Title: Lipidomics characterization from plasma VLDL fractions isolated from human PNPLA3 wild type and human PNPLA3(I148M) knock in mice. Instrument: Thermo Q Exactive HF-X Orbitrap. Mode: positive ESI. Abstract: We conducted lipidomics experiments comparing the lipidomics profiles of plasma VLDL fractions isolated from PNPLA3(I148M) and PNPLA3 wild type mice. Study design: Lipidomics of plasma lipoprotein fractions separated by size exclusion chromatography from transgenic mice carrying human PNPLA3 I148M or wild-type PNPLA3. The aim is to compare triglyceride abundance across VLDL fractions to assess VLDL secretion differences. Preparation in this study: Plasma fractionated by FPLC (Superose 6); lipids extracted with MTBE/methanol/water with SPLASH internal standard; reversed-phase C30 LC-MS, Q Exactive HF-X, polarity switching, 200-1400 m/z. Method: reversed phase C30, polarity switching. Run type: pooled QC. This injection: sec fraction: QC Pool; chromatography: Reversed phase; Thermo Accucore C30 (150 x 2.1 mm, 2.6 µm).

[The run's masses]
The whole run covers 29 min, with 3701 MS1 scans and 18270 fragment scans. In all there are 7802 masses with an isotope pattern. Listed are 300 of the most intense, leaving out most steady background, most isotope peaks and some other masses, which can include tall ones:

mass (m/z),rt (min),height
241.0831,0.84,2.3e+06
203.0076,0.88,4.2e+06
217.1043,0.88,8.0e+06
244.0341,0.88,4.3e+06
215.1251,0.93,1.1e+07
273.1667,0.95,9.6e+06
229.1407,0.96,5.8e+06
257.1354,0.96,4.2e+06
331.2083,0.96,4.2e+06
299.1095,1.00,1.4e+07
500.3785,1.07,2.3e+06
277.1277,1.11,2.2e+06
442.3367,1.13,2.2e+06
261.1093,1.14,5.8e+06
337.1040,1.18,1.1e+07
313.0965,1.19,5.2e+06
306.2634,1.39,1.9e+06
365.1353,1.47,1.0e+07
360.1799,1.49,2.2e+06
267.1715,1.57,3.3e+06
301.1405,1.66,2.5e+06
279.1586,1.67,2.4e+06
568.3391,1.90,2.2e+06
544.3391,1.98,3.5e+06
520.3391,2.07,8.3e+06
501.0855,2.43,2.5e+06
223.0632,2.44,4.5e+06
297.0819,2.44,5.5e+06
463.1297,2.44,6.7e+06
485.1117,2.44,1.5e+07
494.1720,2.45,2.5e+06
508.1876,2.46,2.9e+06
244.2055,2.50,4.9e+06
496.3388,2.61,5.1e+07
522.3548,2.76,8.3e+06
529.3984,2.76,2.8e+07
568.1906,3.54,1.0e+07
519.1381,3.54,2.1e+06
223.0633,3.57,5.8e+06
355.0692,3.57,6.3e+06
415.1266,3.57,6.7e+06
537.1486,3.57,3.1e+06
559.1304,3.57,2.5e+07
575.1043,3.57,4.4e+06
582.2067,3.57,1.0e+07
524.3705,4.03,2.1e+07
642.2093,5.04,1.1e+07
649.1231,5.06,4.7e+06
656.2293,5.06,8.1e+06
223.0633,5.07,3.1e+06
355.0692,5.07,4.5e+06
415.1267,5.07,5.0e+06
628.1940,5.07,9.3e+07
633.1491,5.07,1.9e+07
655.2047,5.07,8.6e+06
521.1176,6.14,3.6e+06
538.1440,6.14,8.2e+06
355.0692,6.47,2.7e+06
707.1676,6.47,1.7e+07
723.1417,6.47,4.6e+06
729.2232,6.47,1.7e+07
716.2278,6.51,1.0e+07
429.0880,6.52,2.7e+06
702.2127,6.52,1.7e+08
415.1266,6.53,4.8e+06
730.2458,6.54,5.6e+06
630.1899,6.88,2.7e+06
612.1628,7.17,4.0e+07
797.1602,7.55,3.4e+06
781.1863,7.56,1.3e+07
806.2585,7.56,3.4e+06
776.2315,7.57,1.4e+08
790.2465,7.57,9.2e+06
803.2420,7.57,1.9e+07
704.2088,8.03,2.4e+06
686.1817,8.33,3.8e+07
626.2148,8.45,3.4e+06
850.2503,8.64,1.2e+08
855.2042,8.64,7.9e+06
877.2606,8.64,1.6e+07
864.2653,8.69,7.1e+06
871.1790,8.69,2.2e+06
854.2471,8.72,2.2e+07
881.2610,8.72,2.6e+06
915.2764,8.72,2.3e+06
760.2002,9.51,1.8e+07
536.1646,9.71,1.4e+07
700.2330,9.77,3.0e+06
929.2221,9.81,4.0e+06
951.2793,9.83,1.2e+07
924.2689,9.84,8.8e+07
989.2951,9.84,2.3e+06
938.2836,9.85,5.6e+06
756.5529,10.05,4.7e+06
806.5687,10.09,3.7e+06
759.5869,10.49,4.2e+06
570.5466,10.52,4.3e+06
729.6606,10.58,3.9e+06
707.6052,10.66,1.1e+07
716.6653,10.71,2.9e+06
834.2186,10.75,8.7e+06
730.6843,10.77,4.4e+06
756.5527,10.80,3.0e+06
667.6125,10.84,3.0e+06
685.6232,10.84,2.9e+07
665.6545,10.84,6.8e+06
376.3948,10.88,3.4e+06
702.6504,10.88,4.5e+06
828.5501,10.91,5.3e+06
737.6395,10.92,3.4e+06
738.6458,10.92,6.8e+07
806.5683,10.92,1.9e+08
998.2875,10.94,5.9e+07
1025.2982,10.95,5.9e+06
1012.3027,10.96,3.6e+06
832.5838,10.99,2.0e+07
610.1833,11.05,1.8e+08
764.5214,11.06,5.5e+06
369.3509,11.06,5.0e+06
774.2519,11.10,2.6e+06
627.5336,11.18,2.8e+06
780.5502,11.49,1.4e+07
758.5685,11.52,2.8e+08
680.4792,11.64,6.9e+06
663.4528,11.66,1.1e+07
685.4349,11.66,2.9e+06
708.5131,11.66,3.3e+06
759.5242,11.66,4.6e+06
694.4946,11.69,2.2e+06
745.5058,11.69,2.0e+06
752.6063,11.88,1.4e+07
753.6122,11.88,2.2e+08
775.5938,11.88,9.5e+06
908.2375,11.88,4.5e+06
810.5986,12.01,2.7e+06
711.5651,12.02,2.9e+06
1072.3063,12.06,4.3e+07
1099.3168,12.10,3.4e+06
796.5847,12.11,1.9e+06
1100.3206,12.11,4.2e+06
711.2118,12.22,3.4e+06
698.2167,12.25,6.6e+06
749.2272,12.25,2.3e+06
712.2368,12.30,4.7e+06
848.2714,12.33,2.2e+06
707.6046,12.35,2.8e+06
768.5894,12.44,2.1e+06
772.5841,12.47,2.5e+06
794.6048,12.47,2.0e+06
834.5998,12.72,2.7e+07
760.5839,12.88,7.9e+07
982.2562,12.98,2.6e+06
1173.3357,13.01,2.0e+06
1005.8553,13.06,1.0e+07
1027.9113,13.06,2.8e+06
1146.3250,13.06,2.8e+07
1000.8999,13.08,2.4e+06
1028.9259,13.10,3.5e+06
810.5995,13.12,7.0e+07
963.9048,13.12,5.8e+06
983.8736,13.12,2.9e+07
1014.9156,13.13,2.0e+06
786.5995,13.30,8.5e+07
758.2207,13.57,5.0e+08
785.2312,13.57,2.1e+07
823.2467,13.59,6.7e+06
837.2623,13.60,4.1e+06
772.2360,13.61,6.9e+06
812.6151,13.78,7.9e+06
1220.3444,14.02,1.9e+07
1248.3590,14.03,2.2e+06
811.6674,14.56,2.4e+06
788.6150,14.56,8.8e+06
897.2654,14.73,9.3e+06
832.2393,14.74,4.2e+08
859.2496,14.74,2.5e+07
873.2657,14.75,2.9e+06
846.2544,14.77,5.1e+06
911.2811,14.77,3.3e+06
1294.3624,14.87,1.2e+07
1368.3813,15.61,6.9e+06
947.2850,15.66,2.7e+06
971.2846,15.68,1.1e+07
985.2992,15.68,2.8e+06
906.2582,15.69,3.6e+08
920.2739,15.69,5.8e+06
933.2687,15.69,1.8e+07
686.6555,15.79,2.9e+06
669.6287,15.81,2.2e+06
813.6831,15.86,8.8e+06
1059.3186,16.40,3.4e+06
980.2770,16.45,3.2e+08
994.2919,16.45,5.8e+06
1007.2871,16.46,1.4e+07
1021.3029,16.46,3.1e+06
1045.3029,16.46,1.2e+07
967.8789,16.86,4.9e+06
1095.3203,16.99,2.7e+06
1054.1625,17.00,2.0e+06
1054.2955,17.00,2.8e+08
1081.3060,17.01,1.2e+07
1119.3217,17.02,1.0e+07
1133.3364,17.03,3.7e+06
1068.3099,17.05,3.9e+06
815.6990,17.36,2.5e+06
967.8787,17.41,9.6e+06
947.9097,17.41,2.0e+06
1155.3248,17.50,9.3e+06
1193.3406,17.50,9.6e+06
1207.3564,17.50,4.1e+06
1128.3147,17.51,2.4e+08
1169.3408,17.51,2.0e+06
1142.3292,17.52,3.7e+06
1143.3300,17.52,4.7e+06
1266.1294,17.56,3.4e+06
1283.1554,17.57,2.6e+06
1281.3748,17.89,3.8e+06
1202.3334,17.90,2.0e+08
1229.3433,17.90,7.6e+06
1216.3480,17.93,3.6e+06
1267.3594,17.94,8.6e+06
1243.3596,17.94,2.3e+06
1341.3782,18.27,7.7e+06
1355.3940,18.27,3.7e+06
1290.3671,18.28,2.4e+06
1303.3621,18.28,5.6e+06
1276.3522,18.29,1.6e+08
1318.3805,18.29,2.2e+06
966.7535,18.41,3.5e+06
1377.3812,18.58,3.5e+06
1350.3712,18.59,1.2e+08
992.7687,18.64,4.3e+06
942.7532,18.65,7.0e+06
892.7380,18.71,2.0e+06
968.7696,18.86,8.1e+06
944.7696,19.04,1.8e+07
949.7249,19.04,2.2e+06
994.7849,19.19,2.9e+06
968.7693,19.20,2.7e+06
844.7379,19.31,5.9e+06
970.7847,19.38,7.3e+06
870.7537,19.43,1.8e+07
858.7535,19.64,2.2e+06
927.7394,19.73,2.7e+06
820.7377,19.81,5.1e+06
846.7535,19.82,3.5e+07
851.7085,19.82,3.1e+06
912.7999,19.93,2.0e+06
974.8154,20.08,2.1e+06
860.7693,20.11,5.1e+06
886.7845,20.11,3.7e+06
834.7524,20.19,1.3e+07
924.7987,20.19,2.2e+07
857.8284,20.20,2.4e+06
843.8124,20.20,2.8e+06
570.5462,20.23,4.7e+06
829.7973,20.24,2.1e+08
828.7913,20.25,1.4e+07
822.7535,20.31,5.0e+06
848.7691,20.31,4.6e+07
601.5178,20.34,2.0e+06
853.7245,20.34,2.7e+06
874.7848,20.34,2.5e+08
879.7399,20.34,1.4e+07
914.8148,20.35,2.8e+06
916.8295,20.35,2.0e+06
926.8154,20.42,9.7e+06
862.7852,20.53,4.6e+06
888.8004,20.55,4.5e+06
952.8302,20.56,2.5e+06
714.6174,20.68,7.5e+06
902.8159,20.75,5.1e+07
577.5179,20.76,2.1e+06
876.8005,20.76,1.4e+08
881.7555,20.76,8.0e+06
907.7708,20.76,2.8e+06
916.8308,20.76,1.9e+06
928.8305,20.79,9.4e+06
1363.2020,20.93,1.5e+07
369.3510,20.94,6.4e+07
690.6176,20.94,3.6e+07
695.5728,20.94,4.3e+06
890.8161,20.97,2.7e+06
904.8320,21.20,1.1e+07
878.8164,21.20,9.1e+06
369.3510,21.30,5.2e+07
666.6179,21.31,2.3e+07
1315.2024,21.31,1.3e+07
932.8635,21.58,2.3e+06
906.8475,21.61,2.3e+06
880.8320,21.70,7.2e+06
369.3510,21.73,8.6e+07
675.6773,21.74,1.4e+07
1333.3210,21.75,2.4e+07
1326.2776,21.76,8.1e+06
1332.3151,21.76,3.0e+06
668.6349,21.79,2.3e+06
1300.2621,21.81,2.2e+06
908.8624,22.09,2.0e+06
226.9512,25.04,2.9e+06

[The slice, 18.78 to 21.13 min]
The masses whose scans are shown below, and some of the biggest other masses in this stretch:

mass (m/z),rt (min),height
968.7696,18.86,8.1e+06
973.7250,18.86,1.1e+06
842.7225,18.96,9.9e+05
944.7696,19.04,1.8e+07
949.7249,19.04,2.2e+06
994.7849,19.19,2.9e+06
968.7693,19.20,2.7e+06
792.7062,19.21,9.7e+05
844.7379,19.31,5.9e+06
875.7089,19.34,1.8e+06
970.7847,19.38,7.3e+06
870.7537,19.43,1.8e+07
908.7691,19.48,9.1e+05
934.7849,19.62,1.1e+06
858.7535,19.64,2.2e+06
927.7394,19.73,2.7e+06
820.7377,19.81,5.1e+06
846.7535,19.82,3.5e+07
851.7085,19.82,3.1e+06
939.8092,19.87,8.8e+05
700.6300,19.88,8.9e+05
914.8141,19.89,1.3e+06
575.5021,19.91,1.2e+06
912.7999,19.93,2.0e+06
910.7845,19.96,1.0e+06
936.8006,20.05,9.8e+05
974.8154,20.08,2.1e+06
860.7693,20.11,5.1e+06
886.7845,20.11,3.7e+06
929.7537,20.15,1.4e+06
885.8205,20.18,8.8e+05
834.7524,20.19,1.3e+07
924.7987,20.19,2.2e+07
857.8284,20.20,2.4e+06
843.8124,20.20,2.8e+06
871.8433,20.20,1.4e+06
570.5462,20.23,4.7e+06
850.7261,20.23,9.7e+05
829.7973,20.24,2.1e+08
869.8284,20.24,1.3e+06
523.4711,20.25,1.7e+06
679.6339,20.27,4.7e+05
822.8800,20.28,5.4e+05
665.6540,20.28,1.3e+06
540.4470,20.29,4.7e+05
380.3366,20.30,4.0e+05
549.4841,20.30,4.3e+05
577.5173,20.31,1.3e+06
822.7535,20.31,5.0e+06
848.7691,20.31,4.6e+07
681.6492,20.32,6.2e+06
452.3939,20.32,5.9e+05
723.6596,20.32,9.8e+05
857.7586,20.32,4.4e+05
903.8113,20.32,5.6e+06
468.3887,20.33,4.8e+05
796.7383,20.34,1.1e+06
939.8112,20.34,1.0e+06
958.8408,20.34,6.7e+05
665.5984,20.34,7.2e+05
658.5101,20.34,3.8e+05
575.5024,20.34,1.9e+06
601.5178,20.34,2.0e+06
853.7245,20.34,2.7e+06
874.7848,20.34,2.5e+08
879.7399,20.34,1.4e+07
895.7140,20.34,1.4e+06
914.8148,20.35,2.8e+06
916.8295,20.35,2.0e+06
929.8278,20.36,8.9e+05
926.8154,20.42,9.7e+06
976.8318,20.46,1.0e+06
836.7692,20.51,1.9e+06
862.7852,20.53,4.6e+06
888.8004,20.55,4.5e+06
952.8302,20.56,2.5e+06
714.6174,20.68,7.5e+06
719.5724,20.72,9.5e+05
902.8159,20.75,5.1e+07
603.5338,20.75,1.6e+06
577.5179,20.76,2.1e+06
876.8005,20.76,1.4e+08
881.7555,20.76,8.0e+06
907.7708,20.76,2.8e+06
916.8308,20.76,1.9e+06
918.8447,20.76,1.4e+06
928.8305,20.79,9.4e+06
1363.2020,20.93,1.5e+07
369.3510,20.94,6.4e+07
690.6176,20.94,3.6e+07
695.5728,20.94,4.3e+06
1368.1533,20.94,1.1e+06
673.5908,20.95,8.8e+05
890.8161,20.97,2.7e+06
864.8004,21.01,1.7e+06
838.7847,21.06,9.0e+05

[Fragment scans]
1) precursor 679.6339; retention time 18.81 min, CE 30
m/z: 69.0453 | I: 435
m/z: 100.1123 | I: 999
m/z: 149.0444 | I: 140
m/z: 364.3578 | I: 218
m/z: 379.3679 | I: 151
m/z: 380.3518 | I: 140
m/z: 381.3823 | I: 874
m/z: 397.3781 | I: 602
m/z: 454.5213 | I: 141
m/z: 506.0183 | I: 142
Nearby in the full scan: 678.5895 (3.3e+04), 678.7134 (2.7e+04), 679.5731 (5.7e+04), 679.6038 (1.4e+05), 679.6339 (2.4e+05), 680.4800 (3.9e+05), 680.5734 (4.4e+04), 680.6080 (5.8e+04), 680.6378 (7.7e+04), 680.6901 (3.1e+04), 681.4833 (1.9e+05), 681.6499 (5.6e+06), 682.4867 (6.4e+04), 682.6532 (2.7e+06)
By mass alone: 149.0444 C5H9O5+, 100.1123 C6H14N+.

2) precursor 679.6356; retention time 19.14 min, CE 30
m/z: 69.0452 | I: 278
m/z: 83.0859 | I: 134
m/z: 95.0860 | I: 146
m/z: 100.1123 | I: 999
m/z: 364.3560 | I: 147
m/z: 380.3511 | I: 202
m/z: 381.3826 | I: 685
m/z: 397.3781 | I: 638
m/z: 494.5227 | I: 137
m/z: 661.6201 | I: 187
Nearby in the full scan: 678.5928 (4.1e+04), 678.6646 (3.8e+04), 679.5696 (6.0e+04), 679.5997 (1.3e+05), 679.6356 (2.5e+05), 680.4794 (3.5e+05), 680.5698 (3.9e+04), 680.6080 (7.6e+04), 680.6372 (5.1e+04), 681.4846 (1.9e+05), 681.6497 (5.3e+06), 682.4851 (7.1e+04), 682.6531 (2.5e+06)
Composition C42H83N2O4+; not identified further.

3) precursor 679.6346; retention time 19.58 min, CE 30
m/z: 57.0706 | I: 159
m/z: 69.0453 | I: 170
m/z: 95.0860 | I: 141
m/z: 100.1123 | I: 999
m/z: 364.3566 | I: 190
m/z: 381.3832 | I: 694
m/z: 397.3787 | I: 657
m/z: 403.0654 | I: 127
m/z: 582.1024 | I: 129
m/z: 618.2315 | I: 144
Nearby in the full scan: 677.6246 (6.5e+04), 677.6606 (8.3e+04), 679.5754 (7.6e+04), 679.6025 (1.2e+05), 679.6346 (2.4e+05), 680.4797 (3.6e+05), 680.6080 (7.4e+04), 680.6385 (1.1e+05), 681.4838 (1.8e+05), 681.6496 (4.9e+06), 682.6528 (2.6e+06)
Composition C42H83N2O4+; not identified further. (p = 0.95).
Peak assignments:
57.0706 C4H9+
69.0453 C3H5N2+
95.0860 C7H11+
100.1123 C6H14N+
381.3832 C24H49N2O+
397.3787 C24H49N2O2+

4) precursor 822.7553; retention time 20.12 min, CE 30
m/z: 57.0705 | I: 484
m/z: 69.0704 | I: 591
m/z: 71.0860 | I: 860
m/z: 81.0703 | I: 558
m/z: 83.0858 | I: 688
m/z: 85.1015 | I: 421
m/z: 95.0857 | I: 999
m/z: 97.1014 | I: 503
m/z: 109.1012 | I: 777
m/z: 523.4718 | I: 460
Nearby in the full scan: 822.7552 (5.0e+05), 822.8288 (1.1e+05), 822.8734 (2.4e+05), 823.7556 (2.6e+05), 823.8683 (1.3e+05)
Lipid: TG 48:1 (C51H96O6, [M+NH4]+).
Peak assignments:
57.0705 C4H9+
69.0704 C5H9+
71.0860 C5H11+
81.0703 C6H9+
83.0858 C6H11+
85.1015 C6H13+
95.0857 C7H11+
97.1014 C7H13+
109.1012 C8H13+
523.4718 C33H63O4+

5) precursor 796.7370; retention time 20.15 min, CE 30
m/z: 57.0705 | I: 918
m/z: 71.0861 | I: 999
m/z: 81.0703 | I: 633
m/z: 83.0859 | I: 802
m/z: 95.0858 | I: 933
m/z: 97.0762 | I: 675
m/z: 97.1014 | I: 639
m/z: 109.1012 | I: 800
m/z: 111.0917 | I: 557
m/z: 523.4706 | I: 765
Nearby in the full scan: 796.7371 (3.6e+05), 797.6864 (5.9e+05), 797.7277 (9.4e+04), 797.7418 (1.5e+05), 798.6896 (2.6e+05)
Composition C49H98NO6+; not identified further. (p = 1.00). Likely class: Glycerolipids.
Peak assignments:
57.0705 C4H9+
71.0861 C5H11+
81.0703 C6H9+
83.0859 C6H11+
95.0858 C7H11+
97.1014 C7H13+
109.1012 C8H13+

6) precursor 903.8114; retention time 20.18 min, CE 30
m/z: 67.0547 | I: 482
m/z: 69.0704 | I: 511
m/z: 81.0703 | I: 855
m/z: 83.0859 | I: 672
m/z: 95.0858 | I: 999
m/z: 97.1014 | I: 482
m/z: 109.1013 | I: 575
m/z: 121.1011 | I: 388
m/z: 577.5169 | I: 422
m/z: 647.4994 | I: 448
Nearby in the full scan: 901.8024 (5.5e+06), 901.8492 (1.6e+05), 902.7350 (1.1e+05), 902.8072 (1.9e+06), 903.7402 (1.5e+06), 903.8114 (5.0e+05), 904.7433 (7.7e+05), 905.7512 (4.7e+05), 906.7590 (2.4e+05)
Composition C56H107N2O6+; not identified further. This ion alone may not settle the call. (p = 0.97).
Peak assignments:
67.0547 C5H7+
69.0704 C5H9+
81.0703 C6H9+
83.0859 C6H11+
95.0858 C7H11+
97.1014 C7H13+
109.1013 C8H13+
121.1011 C9H13+
577.5169 C32H69N2O6+

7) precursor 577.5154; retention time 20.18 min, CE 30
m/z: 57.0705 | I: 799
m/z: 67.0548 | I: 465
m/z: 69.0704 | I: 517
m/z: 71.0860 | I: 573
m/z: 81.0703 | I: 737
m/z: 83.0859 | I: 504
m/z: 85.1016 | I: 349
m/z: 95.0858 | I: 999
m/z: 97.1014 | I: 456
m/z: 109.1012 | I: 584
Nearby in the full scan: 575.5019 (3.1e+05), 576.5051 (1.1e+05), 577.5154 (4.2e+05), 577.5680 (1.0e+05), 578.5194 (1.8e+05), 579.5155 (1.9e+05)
By mass alone: 109.1012 C8H13+, 97.1014 C7H13+, 95.0858 C7H11+, 85.1016 C6H13+, 83.0859 C6H11+, 81.0703 C6H9+, 71.0860 C5H11+, 69.0704 C5H9+, 67.0548 C5H7+.

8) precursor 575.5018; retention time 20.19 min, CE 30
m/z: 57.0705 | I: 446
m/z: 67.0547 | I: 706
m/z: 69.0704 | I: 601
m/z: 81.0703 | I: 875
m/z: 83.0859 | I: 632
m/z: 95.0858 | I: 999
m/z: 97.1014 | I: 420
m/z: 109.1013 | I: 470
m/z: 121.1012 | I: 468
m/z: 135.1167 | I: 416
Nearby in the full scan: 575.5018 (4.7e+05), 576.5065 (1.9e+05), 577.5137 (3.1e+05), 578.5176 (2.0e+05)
Composition C37H67O4+; not identified further. (p = 1.00). Likely class: Glycerolipids.
Peak assignments:
57.0705 C4H9+
67.0547 C5H7+
69.0704 C5H9+
81.0703 C6H9+
83.0859 C6H11+
95.0858 C7H11+
97.1014 C7H13+
109.1013 C8H13+
121.1012 C9H13+
135.1167 C10H15+

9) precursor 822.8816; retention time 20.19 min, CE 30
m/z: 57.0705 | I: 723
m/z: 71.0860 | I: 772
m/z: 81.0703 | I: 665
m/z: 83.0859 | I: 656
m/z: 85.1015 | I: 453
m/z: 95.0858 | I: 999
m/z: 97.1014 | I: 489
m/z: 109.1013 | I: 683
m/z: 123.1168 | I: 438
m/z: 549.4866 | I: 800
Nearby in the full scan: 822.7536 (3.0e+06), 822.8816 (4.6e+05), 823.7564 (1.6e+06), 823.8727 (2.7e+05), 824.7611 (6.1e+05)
By mass alone: 123.1168 C9H15+, 109.1013 C8H13+, 97.1014 C7H13+, 95.0858 C7H11+, 85.1015 C6H13+, 83.0859 C6H11+, 81.0703 C6H9+, 71.0860 C5H11+. The spectrum may be mixed.

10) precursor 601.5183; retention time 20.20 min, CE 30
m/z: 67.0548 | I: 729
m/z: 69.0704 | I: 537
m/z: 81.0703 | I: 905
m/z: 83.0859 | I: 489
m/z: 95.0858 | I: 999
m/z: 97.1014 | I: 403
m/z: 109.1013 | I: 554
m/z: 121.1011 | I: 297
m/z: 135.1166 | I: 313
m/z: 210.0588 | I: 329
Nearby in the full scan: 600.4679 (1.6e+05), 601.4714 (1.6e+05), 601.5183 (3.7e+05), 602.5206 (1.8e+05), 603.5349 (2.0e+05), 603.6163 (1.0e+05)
Composition C39H69O4+; not identified further. (p = 0.99). Likely class: Glycerolipids.
Peak assignments:
67.0548 C5H7+
69.0704 C5H9+
81.0703 C6H9+
83.0859 C6H11+
95.0858 C7H11+
97.1014 C7H13+
109.1013 C8H13+
121.1011 C9H13+
135.1166 C10H15+

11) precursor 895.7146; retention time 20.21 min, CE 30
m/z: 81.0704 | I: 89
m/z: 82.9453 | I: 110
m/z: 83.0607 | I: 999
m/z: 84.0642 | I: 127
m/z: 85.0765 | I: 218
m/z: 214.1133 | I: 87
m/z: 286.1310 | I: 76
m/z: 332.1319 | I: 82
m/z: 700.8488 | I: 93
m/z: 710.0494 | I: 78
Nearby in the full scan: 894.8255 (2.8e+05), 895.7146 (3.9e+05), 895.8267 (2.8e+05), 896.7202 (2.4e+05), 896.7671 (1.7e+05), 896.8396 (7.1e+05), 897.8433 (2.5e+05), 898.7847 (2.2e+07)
By mass alone: 85.0765 C4H9N2+, 83.0607 C4H7N2+, 81.0704 C6H9+.

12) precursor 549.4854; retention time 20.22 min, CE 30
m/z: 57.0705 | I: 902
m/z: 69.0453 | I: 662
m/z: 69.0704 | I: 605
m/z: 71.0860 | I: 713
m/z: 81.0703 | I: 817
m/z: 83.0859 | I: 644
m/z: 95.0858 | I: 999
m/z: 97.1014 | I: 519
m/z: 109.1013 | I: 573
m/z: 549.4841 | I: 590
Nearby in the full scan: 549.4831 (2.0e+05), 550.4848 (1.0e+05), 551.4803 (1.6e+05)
By mass alone: 109.1013 C8H13+, 97.1014 C7H13+, 95.0858 C7H11+, 83.0859 C6H11+, 81.0703 C6H9+, 71.0860 C5H11+, 69.0704 C5H9+, 69.0453 C3H5N2+.

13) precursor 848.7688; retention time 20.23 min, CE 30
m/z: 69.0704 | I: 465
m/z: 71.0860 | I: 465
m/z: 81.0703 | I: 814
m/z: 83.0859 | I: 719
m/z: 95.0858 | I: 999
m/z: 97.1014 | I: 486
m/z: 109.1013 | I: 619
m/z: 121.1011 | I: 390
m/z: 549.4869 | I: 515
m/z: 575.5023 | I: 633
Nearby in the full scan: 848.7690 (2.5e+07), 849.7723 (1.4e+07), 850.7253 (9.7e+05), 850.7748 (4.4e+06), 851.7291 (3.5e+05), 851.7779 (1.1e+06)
Lipid: TG 50:2 (C53H98O6, [M+NH4]+). Only the total of carbons and double bonds is known.
Peak assignments:
69.0704 C5H9+
71.0860 C5H11+
81.0703 C6H9+
83.0859 C6H11+
95.0858 C7H11+
97.1014 C7H13+
109.1013 C8H13+
121.1011 C9H13+
549.4869 C35H65O4+
575.5023 C37H67O4+

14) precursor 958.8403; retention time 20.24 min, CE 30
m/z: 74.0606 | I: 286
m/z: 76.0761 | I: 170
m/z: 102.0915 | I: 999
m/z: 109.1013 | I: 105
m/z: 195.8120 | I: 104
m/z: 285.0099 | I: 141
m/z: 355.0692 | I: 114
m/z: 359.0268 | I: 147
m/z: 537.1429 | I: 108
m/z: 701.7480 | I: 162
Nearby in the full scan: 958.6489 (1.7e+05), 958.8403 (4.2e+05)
By mass alone: 109.1013 C8H13+, 102.0915 C5H12NO+, 76.0761 C3H10NO+, 74.0606 C3H8NO+.

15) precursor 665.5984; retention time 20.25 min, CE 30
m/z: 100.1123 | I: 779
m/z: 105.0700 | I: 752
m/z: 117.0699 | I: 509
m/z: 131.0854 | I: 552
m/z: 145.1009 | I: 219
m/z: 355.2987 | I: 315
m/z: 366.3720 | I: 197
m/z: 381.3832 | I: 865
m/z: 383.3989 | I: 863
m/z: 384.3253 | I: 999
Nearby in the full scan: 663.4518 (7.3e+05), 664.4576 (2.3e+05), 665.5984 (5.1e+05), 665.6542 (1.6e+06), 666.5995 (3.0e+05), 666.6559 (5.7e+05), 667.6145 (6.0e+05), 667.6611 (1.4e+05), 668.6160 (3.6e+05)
Ranked ion formulas (unconfirmed): C44H77N2O2+ 0.16. By mass alone: 145.1009 C11H13+, 131.0854 C10H11+, 117.0699 C9H9+, 105.0700 C8H9+, 100.1123 C6H14N+. The spectrum may be mixed.

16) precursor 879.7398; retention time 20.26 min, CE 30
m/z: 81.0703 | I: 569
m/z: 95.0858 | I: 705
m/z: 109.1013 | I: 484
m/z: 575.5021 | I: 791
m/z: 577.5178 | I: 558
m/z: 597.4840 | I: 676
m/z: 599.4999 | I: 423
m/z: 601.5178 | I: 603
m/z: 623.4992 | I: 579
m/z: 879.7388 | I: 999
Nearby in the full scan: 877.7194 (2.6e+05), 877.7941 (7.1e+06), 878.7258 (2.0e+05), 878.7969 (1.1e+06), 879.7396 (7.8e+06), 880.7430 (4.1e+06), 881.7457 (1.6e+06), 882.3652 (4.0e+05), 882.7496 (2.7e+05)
C55H100NaO6+; most likely C55H100O6 as [M+Na]+. No structure assigned. (p = 0.89). Likely class: Glycerolipids.
Peak assignments:
81.0703 C6H9+
95.0858 C7H11+
109.1013 C8H13+
575.5021 C35H68NaO4+
577.5178 C35H70NaO4+
599.4999 C37H68NaO4+
879.7388 C55H100NaO6+ precursor

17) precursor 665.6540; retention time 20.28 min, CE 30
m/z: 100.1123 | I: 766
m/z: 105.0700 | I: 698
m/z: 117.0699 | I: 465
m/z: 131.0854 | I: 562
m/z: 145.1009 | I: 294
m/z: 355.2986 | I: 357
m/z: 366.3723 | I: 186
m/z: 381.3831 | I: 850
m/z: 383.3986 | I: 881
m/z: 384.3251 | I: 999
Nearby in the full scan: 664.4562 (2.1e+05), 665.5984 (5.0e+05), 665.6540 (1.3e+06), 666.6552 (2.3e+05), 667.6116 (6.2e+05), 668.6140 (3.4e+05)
C42H85N2O3+; most likely C42H84N2O3 as [M+H]+. No structure assigned. (p = 0.78).
Peak assignments:
100.1123 C6H14N+
105.0700 C8H9+
117.0699 C9H9+
131.0854 C10H11+
145.1009 C11H13+
366.3723 C24H48NO+
381.3831 C24H49N2O+
Chance of each structure for C42H84N2O3 [M+H]+:
CCCCCCCCCCCCCCCCCC(=O)NCCCCCCNC(=O)CCCCCCCCCCC(O)CCCCCC (in silico) (0.11)
not listed (0.89)

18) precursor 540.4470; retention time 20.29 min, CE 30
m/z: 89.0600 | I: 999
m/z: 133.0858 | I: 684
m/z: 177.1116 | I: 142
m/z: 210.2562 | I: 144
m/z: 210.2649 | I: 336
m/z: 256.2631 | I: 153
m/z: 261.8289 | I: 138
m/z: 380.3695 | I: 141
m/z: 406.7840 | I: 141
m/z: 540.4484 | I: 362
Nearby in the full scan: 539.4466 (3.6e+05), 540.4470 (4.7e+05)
C28H62NO8+; most likely C28H58O8 as [M+NH4]+. No structure assigned. (p = 0.74).
Peak assignments:
256.2631 C16H34NO+
540.4484 C28H62NO8+ precursor
Chance of each structure for C28H58O8 [M+NH4]+:
CCCCCCCCCCCCCCOCCOCCOCCOCCOCCOCCOCCO (0.38)
not listed (0.62)

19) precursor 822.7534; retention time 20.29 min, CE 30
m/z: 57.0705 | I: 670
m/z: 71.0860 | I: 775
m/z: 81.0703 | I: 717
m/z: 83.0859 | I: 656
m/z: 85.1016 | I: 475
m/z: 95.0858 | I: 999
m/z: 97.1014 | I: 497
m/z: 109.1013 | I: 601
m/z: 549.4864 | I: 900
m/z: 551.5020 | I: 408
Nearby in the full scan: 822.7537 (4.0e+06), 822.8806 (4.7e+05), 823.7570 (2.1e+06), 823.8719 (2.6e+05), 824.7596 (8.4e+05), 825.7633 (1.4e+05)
Lipid: TG 48:1 (C51H96O6, [M+NH4]+).
Peak assignments:
57.0705 C4H9+
71.0860 C5H11+
81.0703 C6H9+
83.0859 C6H11+
85.1016 C6H13+
95.0858 C7H11+
97.1014 C7H13+
109.1013 C8H13+

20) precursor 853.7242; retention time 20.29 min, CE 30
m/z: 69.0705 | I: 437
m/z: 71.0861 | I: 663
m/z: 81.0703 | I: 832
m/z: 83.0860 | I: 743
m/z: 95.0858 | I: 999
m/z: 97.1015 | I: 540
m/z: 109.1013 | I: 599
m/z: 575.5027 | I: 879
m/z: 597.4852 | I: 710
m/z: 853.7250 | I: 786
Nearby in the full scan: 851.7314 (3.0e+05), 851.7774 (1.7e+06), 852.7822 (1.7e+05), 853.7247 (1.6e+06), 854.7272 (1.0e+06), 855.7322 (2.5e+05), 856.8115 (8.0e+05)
Comes out with scan 13, and the two masses fit one molecule, C53H98O6, as [M+NH4]+ there and [M+Na]+ here. That would make the ion C53H98NaO6+.
Peak assignments:
69.0705 C5H9+
71.0861 C5H11+
81.0703 C6H9+
83.0860 C6H11+
95.0858 C7H11+
97.1015 C7H13+
109.1013 C8H13+
597.4852 C37H66NaO4+
853.7250 C53H98NaO6+ precursor

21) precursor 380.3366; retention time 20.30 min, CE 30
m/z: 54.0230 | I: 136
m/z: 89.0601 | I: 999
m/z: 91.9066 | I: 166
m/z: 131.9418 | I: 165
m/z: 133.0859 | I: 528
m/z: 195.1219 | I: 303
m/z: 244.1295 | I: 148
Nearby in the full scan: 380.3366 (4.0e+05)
Ion formula probably C20H46NO5+. This spectrum alone may not be enough to confirm it. (p = 0.80).
Peak assignments:
195.1219 C8H19O5+ loss of C12H27N
Chance of each structure for C20H42O5 [M+NH4]+:
3,6,9,12-Tetraoxatetracosan-1-ol, CCCCCCCCCCCCOCCOCCOCCOCCO (0.07)
2-[2-[2-(2-dodecan-2-yloxyethoxy)ethoxy]ethoxy]ethanol, CCCCCCCCCCC(C)OCCOCCOCCOCCO (0.03)
not listed (0.90)

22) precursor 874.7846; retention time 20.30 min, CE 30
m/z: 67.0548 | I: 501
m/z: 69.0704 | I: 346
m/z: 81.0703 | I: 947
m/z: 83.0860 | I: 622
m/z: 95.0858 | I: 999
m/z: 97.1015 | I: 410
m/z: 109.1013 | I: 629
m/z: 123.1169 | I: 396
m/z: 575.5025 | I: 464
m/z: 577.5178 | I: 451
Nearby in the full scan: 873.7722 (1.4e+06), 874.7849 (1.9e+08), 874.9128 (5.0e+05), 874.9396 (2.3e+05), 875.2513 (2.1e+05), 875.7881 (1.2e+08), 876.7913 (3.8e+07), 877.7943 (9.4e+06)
Comes out with scan 16, and the two masses fit one molecule, C55H100O6, as [M+Na]+ there and [M+NH4]+ here. Lipid: TG 52:3 (C55H100O6, [M+NH4]+).
Peak assignments:
67.0548 C5H7+
69.0704 C5H9+
81.0703 C6H9+
83.0860 C6H11+
95.0858 C7H11+
97.1015 C7H13+
109.1013 C8H13+
123.1169 C9H15+
575.5025 C37H67O4+
577.5178 C37H69O4+

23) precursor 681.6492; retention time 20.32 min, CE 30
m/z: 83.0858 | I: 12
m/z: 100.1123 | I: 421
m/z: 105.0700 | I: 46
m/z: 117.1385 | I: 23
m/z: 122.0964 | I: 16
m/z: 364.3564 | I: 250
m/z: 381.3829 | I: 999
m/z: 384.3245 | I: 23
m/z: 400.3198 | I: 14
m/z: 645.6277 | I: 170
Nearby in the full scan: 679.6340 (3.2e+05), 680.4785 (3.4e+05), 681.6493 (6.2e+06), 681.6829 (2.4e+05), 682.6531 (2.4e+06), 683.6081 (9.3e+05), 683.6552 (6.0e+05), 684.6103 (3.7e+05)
Composition C42H85N2O4+; not identified further.

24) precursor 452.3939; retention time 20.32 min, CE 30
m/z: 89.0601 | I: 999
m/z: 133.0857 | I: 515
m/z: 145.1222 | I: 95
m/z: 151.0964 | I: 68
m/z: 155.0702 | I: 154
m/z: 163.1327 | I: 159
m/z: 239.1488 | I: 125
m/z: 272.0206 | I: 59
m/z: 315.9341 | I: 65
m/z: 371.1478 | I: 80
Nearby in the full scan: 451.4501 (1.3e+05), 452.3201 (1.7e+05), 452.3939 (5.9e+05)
C24H54NO6+; most likely C24H50O6 as [M+NH4]+. No structure assigned. (p = 0.77).
Peak assignments:
145.1222 C8H17O2+
151.0964 C6H15O4+
155.0702 C8H11O3+
163.1327 C8H19O3+
239.1488 C10H23O6+
Chance of each structure for C24H50O6 [M+NH4]+:
CCCCCCCCCCCCCCOCCOCCOCCOCCOCCO (0.16)
CCCCCCCCCCOCCOCCOCCOCCOCCOCCCC (0.09)
not listed (0.75)

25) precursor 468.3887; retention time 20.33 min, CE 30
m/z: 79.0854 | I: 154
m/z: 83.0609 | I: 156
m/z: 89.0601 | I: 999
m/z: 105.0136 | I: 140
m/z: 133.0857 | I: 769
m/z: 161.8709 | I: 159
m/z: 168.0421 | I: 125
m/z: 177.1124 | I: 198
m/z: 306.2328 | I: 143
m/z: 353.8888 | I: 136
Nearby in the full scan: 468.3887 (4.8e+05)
Tentatively Hexaethylene glycol monododecyl ether, CCCCCCCCCCCCOCCOCCOCCOCCOCCOCCO or a related isomer (C24H50O7, [M+NH4]+). (p = 0.51). Likely class: Organooxygen compounds.
Chance of each structure for C24H50O7 [M+NH4]+:
Hexaethylene glycol monododecyl ether, CCCCCCCCCCCCOCCOCCOCCOCCOCCOCCO (0.27)
not listed (0.73)

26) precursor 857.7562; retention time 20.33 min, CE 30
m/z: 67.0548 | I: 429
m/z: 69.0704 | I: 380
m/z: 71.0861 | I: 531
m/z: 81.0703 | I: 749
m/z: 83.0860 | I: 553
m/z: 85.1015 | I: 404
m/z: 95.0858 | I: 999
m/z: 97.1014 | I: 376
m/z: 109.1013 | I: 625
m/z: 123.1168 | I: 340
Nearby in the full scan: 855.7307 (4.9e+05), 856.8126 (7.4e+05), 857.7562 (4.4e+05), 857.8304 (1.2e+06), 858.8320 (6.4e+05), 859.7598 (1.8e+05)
Elutes with scan 22, and the two masses fit one molecule, C55H100O6, as [M+NH4]+ there and [M+H]+ here. The ion is then C55H101O6+.
Peak assignments:
67.0548 C5H7+
69.0704 C5H9+
71.0861 C5H11+
81.0703 C6H9+
83.0860 C6H11+
85.1015 C6H13+
95.0858 C7H11+
97.1014 C7H13+
109.1013 C8H13+
123.1168 C9H15+

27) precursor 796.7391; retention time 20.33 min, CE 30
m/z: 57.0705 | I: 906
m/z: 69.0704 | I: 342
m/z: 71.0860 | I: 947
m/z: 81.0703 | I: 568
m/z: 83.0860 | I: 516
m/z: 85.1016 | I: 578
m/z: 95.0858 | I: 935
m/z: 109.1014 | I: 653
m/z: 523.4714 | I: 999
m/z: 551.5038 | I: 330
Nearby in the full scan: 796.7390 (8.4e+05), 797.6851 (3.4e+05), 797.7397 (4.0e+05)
triacylglycerol; TG 46:0; C49H94O6; [M+NH4]+.
Peak assignments:
57.0705 C4H9+
69.0704 C5H9+
71.0860 C5H11+
81.0703 C6H9+
83.0860 C6H11+
85.1016 C6H13+
95.0858 C7H11+
109.1014 C8H13+
523.4714 C33H63O4+
551.5038 C35H67O4+

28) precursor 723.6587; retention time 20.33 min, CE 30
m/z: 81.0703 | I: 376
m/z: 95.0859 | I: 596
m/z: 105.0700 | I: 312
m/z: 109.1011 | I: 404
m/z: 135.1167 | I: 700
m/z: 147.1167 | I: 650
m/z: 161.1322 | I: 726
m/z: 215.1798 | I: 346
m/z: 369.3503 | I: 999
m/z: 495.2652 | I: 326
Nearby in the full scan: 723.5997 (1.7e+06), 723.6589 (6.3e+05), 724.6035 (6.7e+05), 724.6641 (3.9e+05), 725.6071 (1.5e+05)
By mass alone: 161.1322 C12H17+, 147.1167 C11H15+, 135.1167 C10H15+, 109.1011 C8H13+, 105.0700 C8H9+, 95.0859 C7H11+, 81.0703 C6H9+. The spectrum may be mixed.

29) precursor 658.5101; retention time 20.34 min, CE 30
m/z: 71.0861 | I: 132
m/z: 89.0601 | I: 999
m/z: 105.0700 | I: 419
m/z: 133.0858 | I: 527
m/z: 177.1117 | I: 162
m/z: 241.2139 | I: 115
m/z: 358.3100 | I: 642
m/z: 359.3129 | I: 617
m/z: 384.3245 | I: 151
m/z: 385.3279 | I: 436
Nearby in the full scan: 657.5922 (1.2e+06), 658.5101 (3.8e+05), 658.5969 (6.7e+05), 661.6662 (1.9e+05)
Ion formula probably C33H72NO11+. This spectrum alone may not be enough to confirm it. (p = 0.58) The spectrum may be mixed.
Peak assignments:
71.0861 C5H11+
89.0601 C4H9O2+
105.0700 C8H9+
133.0858 C6H13O3+
177.1117 C8H17O4+
358.3100 C24H40NO+

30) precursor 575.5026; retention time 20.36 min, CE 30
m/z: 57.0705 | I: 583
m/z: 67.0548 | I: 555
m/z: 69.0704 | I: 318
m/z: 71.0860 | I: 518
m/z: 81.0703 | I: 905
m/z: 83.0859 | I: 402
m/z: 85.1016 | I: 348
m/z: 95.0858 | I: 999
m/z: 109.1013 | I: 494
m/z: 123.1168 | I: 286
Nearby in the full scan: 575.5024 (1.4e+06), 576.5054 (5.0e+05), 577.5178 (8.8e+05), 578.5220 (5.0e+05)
Elutes with scan 13, which has this ion among its fragments, so it may be a piece formed before the scan. From this scan alone: Composition C37H67O4+; not identified further. (p = 1.00). Likely class: Glycerolipids.
Peak assignments:
57.0705 C4H9+
67.0548 C5H7+
69.0704 C5H9+
71.0860 C5H11+
81.0703 C6H9+
83.0859 C6H11+
85.1016 C6H13+
95.0858 C7H11+
109.1013 C8H13+
123.1168 C9H15+

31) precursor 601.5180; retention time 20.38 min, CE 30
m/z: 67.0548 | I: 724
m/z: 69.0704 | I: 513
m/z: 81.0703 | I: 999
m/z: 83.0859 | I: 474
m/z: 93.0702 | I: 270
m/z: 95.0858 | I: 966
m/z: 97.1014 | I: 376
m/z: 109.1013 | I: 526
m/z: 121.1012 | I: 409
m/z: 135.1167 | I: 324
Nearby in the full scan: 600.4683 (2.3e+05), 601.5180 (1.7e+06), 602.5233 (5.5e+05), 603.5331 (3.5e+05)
Appears at about the same time as scan 16, which has this ion among its fragments, so it may be a piece formed before the scan. From this scan alone: Composition C39H69O4+; not identified further. (p = 0.99). Likely class: Glycerolipids.
Peak assignments:
67.0548 C5H7+
69.0704 C5H9+
81.0703 C6H9+
83.0859 C6H11+
93.0702 C7H9+
95.0858 C7H11+
97.1014 C7H13+
109.1013 C8H13+
121.1012 C9H13+
135.1167 C10H15+

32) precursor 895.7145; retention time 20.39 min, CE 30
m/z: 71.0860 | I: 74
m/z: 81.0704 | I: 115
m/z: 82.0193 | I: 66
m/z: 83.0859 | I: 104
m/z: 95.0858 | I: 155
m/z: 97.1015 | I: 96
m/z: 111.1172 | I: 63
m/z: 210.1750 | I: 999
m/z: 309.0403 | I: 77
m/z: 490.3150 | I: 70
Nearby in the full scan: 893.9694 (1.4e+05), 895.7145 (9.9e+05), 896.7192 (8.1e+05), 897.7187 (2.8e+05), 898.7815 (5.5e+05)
Appears at about the same time as scan 22, and together they fit one molecule, C55H100O6, as [M+NH4]+ there and [M+K]+ here. That would make the ion C55H100KO6+.

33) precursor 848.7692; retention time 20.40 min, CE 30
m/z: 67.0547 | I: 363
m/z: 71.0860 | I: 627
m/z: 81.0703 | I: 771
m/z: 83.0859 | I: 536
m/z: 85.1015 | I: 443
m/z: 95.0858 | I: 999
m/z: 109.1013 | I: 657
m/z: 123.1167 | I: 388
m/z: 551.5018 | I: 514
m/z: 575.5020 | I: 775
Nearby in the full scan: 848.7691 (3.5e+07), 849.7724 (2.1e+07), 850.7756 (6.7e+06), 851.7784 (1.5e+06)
Lipid: TG 50:2 (C53H98O6, [M+NH4]+).
Peak assignments:
67.0547 C5H7+
71.0860 C5H11+
81.0703 C6H9+
83.0859 C6H11+
85.1015 C6H13+
95.0858 C7H11+
109.1013 C8H13+
123.1167 C9H15+

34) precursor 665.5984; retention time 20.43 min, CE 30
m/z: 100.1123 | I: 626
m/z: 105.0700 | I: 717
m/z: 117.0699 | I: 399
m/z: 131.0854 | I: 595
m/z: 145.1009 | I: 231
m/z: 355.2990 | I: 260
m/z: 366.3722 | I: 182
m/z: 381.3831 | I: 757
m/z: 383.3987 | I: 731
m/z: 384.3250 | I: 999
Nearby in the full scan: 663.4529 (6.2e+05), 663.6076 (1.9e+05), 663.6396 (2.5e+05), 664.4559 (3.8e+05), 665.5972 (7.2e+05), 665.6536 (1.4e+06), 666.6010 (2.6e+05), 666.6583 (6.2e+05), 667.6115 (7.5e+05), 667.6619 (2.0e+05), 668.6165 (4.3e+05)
By mass alone: 145.1009 C11H13+, 131.0854 C10H11+, 117.0699 C9H9+, 105.0700 C8H9+, 100.1123 C6H14N+. The spectrum may be mixed.

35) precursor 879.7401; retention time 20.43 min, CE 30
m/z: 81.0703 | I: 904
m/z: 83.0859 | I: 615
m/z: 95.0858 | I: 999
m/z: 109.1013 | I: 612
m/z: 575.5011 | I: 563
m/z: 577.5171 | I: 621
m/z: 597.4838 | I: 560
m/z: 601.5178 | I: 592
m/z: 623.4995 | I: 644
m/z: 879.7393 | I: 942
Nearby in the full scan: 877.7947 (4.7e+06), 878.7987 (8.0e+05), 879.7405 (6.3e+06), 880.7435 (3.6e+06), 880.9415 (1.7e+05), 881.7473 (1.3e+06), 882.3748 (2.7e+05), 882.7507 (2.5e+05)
Comes out with scan 22, and together they fit one molecule, C55H100O6, as [M+NH4]+ there and [M+Na]+ here. So this ion is probably C55H100NaO6+.
Peak assignments:
81.0703 C6H9+
83.0859 C6H11+
95.0858 C7H11+
109.1013 C8H13+
575.5011 C35H68NaO4+
577.5171 C35H70NaO4+
879.7393 C55H100NaO6+ precursor

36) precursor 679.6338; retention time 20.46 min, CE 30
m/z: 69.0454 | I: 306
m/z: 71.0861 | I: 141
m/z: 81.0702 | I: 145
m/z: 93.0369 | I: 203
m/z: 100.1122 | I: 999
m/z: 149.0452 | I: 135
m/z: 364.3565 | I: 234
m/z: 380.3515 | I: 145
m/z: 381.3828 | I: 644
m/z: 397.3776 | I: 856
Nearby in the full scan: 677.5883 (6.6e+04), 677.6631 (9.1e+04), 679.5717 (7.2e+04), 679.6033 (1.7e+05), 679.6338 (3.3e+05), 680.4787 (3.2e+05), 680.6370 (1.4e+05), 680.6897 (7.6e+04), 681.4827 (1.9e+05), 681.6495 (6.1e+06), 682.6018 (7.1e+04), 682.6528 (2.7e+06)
Composition C42H83N2O4+; not identified further.

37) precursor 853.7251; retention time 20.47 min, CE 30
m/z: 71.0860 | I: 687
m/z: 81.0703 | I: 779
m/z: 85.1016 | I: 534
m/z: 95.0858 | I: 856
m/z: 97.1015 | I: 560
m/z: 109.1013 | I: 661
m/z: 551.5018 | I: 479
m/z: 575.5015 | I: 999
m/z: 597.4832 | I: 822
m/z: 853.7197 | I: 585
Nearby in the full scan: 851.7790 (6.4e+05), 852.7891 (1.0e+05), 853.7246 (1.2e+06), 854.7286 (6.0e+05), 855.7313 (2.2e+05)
This mass peaks at the same time as that of scan 13, and the two masses fit one molecule, C53H98O6, as [M+NH4]+ there and [M+Na]+ here. From this scan alone: By mass alone: 109.1013 C8H13+, 97.1015 C7H13+, 95.0858 C7H11+, 85.1016 C6H13+, 81.0703 C6H9+, 71.0860 C5H11+.

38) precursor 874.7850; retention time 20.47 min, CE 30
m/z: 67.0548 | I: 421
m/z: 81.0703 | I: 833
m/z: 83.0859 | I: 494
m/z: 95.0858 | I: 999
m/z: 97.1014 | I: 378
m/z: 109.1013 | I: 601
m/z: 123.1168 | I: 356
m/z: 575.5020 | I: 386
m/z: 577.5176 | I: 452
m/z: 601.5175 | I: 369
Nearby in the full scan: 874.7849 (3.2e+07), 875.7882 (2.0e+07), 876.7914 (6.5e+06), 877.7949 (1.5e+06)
This mass peaks at the same time as that of scan 16, and the two masses fit one molecule, C55H100O6, as [M+Na]+ there and [M+NH4]+ here. Level 3: TG 52:3 | C55H100O6 | [M+NH4]+.
Peak assignments:
67.0548 C5H7+
81.0703 C6H9+
83.0859 C6H11+
95.0858 C7H11+
97.1014 C7H13+
109.1013 C8H13+
123.1168 C9H15+

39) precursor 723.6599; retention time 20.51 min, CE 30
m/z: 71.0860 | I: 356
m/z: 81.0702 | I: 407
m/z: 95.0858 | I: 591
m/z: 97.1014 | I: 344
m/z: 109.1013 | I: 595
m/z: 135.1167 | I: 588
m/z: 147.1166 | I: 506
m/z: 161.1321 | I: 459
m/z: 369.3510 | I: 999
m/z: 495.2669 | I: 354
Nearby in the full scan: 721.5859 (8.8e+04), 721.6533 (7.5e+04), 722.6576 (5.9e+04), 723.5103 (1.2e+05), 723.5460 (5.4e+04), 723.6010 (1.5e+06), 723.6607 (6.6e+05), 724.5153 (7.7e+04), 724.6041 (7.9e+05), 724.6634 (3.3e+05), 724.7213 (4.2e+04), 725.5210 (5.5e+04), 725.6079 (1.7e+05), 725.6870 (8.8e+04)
By mass alone: 147.1166 C11H15+, 135.1167 C10H15+, 109.1013 C8H13+, 97.1014 C7H13+, 95.0858 C7H11+, 81.0702 C6H9+, 71.0860 C5H11+. The spectrum may be mixed.

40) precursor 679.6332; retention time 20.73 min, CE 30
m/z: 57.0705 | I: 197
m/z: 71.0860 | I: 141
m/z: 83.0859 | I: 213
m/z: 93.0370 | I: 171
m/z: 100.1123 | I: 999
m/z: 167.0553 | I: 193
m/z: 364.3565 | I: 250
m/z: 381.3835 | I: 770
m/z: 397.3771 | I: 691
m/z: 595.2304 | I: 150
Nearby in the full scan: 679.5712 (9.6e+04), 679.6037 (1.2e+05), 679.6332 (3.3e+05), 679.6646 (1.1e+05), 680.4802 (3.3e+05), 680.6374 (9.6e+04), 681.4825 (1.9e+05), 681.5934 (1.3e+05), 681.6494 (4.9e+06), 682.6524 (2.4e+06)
Composition C42H83N2O4+; not identified further. (p = 0.95).
Peak assignments:
57.0705 C4H9+
71.0860 C5H11+
83.0859 C6H11+
100.1123 C6H14N+
381.3835 C24H49N2O+

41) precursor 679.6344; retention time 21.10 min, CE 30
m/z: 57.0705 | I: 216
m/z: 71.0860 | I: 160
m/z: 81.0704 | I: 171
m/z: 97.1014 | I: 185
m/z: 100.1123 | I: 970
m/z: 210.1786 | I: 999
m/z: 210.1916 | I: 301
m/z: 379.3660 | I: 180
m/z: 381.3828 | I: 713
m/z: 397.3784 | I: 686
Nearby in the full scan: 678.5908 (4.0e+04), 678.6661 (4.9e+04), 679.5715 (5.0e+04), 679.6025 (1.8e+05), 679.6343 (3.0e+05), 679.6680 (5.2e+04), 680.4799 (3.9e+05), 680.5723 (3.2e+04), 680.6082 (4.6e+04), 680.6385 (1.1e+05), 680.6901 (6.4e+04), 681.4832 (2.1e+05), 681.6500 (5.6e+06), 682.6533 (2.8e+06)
Composition C42H83N2O4+; not identified further. (p = 0.95).
Peak assignments:
57.0705 C4H9+
71.0860 C5H11+
81.0704 C6H9+
97.1014 C7H13+
100.1123 C6H14N+
397.3784 C24H49N2O2+

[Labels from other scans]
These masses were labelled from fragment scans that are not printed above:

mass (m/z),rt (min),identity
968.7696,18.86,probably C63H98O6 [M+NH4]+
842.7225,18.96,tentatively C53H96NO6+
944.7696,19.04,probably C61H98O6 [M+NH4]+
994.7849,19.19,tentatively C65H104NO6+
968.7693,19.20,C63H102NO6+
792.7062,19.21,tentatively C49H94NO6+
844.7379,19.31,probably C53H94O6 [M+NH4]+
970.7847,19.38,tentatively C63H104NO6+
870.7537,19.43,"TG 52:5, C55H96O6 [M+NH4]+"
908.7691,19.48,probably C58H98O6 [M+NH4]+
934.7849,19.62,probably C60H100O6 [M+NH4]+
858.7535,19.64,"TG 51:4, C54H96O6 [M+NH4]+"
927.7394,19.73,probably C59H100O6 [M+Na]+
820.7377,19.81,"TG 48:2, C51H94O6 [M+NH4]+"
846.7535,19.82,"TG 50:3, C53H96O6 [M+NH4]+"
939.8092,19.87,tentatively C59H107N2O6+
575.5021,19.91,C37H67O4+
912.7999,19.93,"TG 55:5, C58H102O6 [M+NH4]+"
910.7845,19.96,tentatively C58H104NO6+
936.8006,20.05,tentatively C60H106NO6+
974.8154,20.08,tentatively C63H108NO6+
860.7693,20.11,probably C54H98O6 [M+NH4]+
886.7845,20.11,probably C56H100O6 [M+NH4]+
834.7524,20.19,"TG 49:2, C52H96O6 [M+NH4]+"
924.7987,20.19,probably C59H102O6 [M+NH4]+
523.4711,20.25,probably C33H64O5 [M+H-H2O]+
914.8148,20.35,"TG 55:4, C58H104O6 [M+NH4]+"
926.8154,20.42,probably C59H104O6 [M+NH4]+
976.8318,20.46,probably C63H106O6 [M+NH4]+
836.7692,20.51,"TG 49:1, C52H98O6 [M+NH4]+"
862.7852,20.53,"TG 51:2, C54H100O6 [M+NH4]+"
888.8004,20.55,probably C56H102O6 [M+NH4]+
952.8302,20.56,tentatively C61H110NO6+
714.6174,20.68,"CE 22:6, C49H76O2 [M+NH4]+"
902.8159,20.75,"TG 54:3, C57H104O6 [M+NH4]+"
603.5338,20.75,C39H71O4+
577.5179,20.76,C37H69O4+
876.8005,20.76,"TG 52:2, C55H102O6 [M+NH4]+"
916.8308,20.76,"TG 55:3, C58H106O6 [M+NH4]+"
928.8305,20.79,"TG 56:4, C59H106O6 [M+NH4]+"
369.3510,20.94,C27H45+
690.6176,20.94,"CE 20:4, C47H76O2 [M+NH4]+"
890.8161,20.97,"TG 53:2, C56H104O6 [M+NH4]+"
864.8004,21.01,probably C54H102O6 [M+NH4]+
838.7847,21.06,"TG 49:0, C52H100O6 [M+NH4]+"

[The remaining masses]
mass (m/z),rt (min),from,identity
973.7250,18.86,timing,probably [M+Na]+ of the molecule that gives 968.7696 (C63H98O6)
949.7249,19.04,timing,probably [M+Na]+ of the molecule that gives 944.7696 (C61H98O6)
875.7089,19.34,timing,probably [M+Na]+ of the molecule that gives 870.7537 (TG 52:5)
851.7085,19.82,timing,probably [M+Na]+ of the molecule that gives 846.7535 (TG 50:3)
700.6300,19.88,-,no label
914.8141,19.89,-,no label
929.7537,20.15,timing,probably [M+Na]+ of the molecule that gives 924.7987 (C59H102O6)
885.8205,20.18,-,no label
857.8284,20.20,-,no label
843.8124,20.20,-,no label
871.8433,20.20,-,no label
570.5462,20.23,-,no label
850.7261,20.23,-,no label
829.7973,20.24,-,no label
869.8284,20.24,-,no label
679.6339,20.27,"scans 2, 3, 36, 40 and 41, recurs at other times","probably C42H83N2O4+ (perhaps background, or a peak's tail)"
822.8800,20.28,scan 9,no label
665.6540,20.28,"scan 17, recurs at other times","probably C42H84N2O3 [M+H]+ (perhaps background, or a peak's tail)"
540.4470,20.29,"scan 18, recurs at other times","probably C28H58O8 [M+NH4]+ (perhaps background, or a peak's tail)"
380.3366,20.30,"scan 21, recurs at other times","tentatively C20H46NO5+ (perhaps background, or a peak's tail)"
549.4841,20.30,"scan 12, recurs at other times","no label (perhaps background, or a peak's tail)"
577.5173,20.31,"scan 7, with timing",probably an in-source fragment of the molecule that gives 874.7848 (TG 52:3)
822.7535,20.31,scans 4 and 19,"TG 48:1, C51H96O6 [M+NH4]+"
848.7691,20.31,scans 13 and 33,"TG 50:2, C53H98O6 [M+NH4]+"
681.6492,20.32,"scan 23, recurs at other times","probably C42H85N2O4+ (perhaps background, or a peak's tail)"
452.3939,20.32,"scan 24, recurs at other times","probably C24H50O6 [M+NH4]+ (perhaps background, or a peak's tail)"
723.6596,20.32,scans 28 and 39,no label
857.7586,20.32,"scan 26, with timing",probably [M+H]+ of the molecule that gives 874.7848 (TG 52:3)
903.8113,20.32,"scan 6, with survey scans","probably an isotope peak of 900.8001, and not the ion that its scan alone suggests"
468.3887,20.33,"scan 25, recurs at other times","tentatively Hexaethylene glycol monododecyl ether or an isomer, C24H50O7 [M+NH4]+, usually a lab contaminant (perhaps background, or a peak's tail)"
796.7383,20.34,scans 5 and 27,"TG 46:0, C49H94O6 [M+NH4]+"
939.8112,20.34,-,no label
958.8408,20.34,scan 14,no label
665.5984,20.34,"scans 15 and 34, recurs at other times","no label (perhaps background, or a peak's tail)"
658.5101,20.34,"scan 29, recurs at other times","tentatively C33H72NO11+ (the spectrum may be mixed) (perhaps background, or a peak's tail)"
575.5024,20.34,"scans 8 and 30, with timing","C37H67O4+, probably an in-source fragment of the molecule that gives 874.7848 (TG 52:3)"
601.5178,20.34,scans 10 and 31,C39H69O4+
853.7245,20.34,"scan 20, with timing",probably [M+Na]+ of the molecule that gives 848.7691 (TG 50:2)
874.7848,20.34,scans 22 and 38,"TG 52:3, C55H100O6 [M+NH4]+"
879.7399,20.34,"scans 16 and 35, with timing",probably [M+Na]+ of the molecule that gives 874.7848 (TG 52:3)
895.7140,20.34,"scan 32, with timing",probably [M+K]+ of the molecule that gives 874.7848 (TG 52:3)
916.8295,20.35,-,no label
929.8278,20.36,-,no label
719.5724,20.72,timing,probably [M+Na]+ of the molecule that gives 714.6174 (CE 22:6)
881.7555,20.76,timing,probably [M+Na]+ of the molecule that gives 876.8005 (TG 52:2)
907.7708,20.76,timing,probably [M+Na]+ of the molecule that gives 902.8159 (TG 54:3)
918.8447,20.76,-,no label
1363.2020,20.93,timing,probably [2M+NH4]+ of the molecule that gives 690.6176 (CE 20:4)
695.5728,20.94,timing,probably [M+Na]+ of the molecule that gives 690.6176 (CE 20:4)
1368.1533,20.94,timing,probably [2M+Na]+ of the molecule that gives 690.6176 (CE 20:4)
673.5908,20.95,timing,probably [M+H]+ of the molecule that gives 690.6176 (CE 20:4)

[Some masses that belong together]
- At 18.86 min, 2 masses probably come from one molecule, C63H98O6: 968.7696 [M+NH4]+ and 973.7250 [M+Na]+.
- At 19.04 min, 2 masses probably come from one molecule, C61H98O6: 944.7696 [M+NH4]+ and 949.7249 [M+Na]+.
- At 19.43 min, 2 masses probably come from one molecule, TG 52:5 (C55H96O6): 870.7537 [M+NH4]+ and 875.7089 [M+Na]+.
- At 19.82 min, 2 masses probably come from one molecule, TG 50:3 (C53H96O6): 846.7535 [M+NH4]+ and 851.7085 [M+Na]+.
- At 20.19 min, 2 masses probably come from one molecule, C59H102O6: 924.7987 [M+NH4]+ and 929.7537 [M+Na]+.
- At 20.31 min, 2 masses probably come from one molecule, TG 50:2 (C53H98O6): 848.7691 [M+NH4]+ and 853.7245 [M+Na]+.
- At 20.34 min, 6 masses probably come from one molecule, TG 52:3 (C55H100O6): 874.7848 [M+NH4]+, 857.7586 [M+H]+, 879.7399 [M+Na]+, 895.7140 [M+K]+, 575.5024 fragment and 577.5173 fragment.
- At 20.68 min, 2 masses probably come from one molecule, CE 22:6 (C49H76O2): 714.6174 [M+NH4]+ and 719.5724 [M+Na]+.
- At 20.75 min, 2 masses probably come from one molecule, TG 54:3 (C57H104O6): 902.8159 [M+NH4]+ and 907.7708 [M+Na]+.
- At 20.76 min, 2 masses probably come from one molecule, TG 52:2 (C55H102O6): 876.8005 [M+NH4]+ and 881.7555 [M+Na]+.
- At 20.94 min, 5 masses probably come from one molecule, CE 20:4 (C47H76O2): 690.6176 [M+NH4]+, 673.5908 [M+H]+, 695.5728 [M+Na]+, 1368.1533 [2M+Na]+ and 1363.2020 [2M+NH4]+.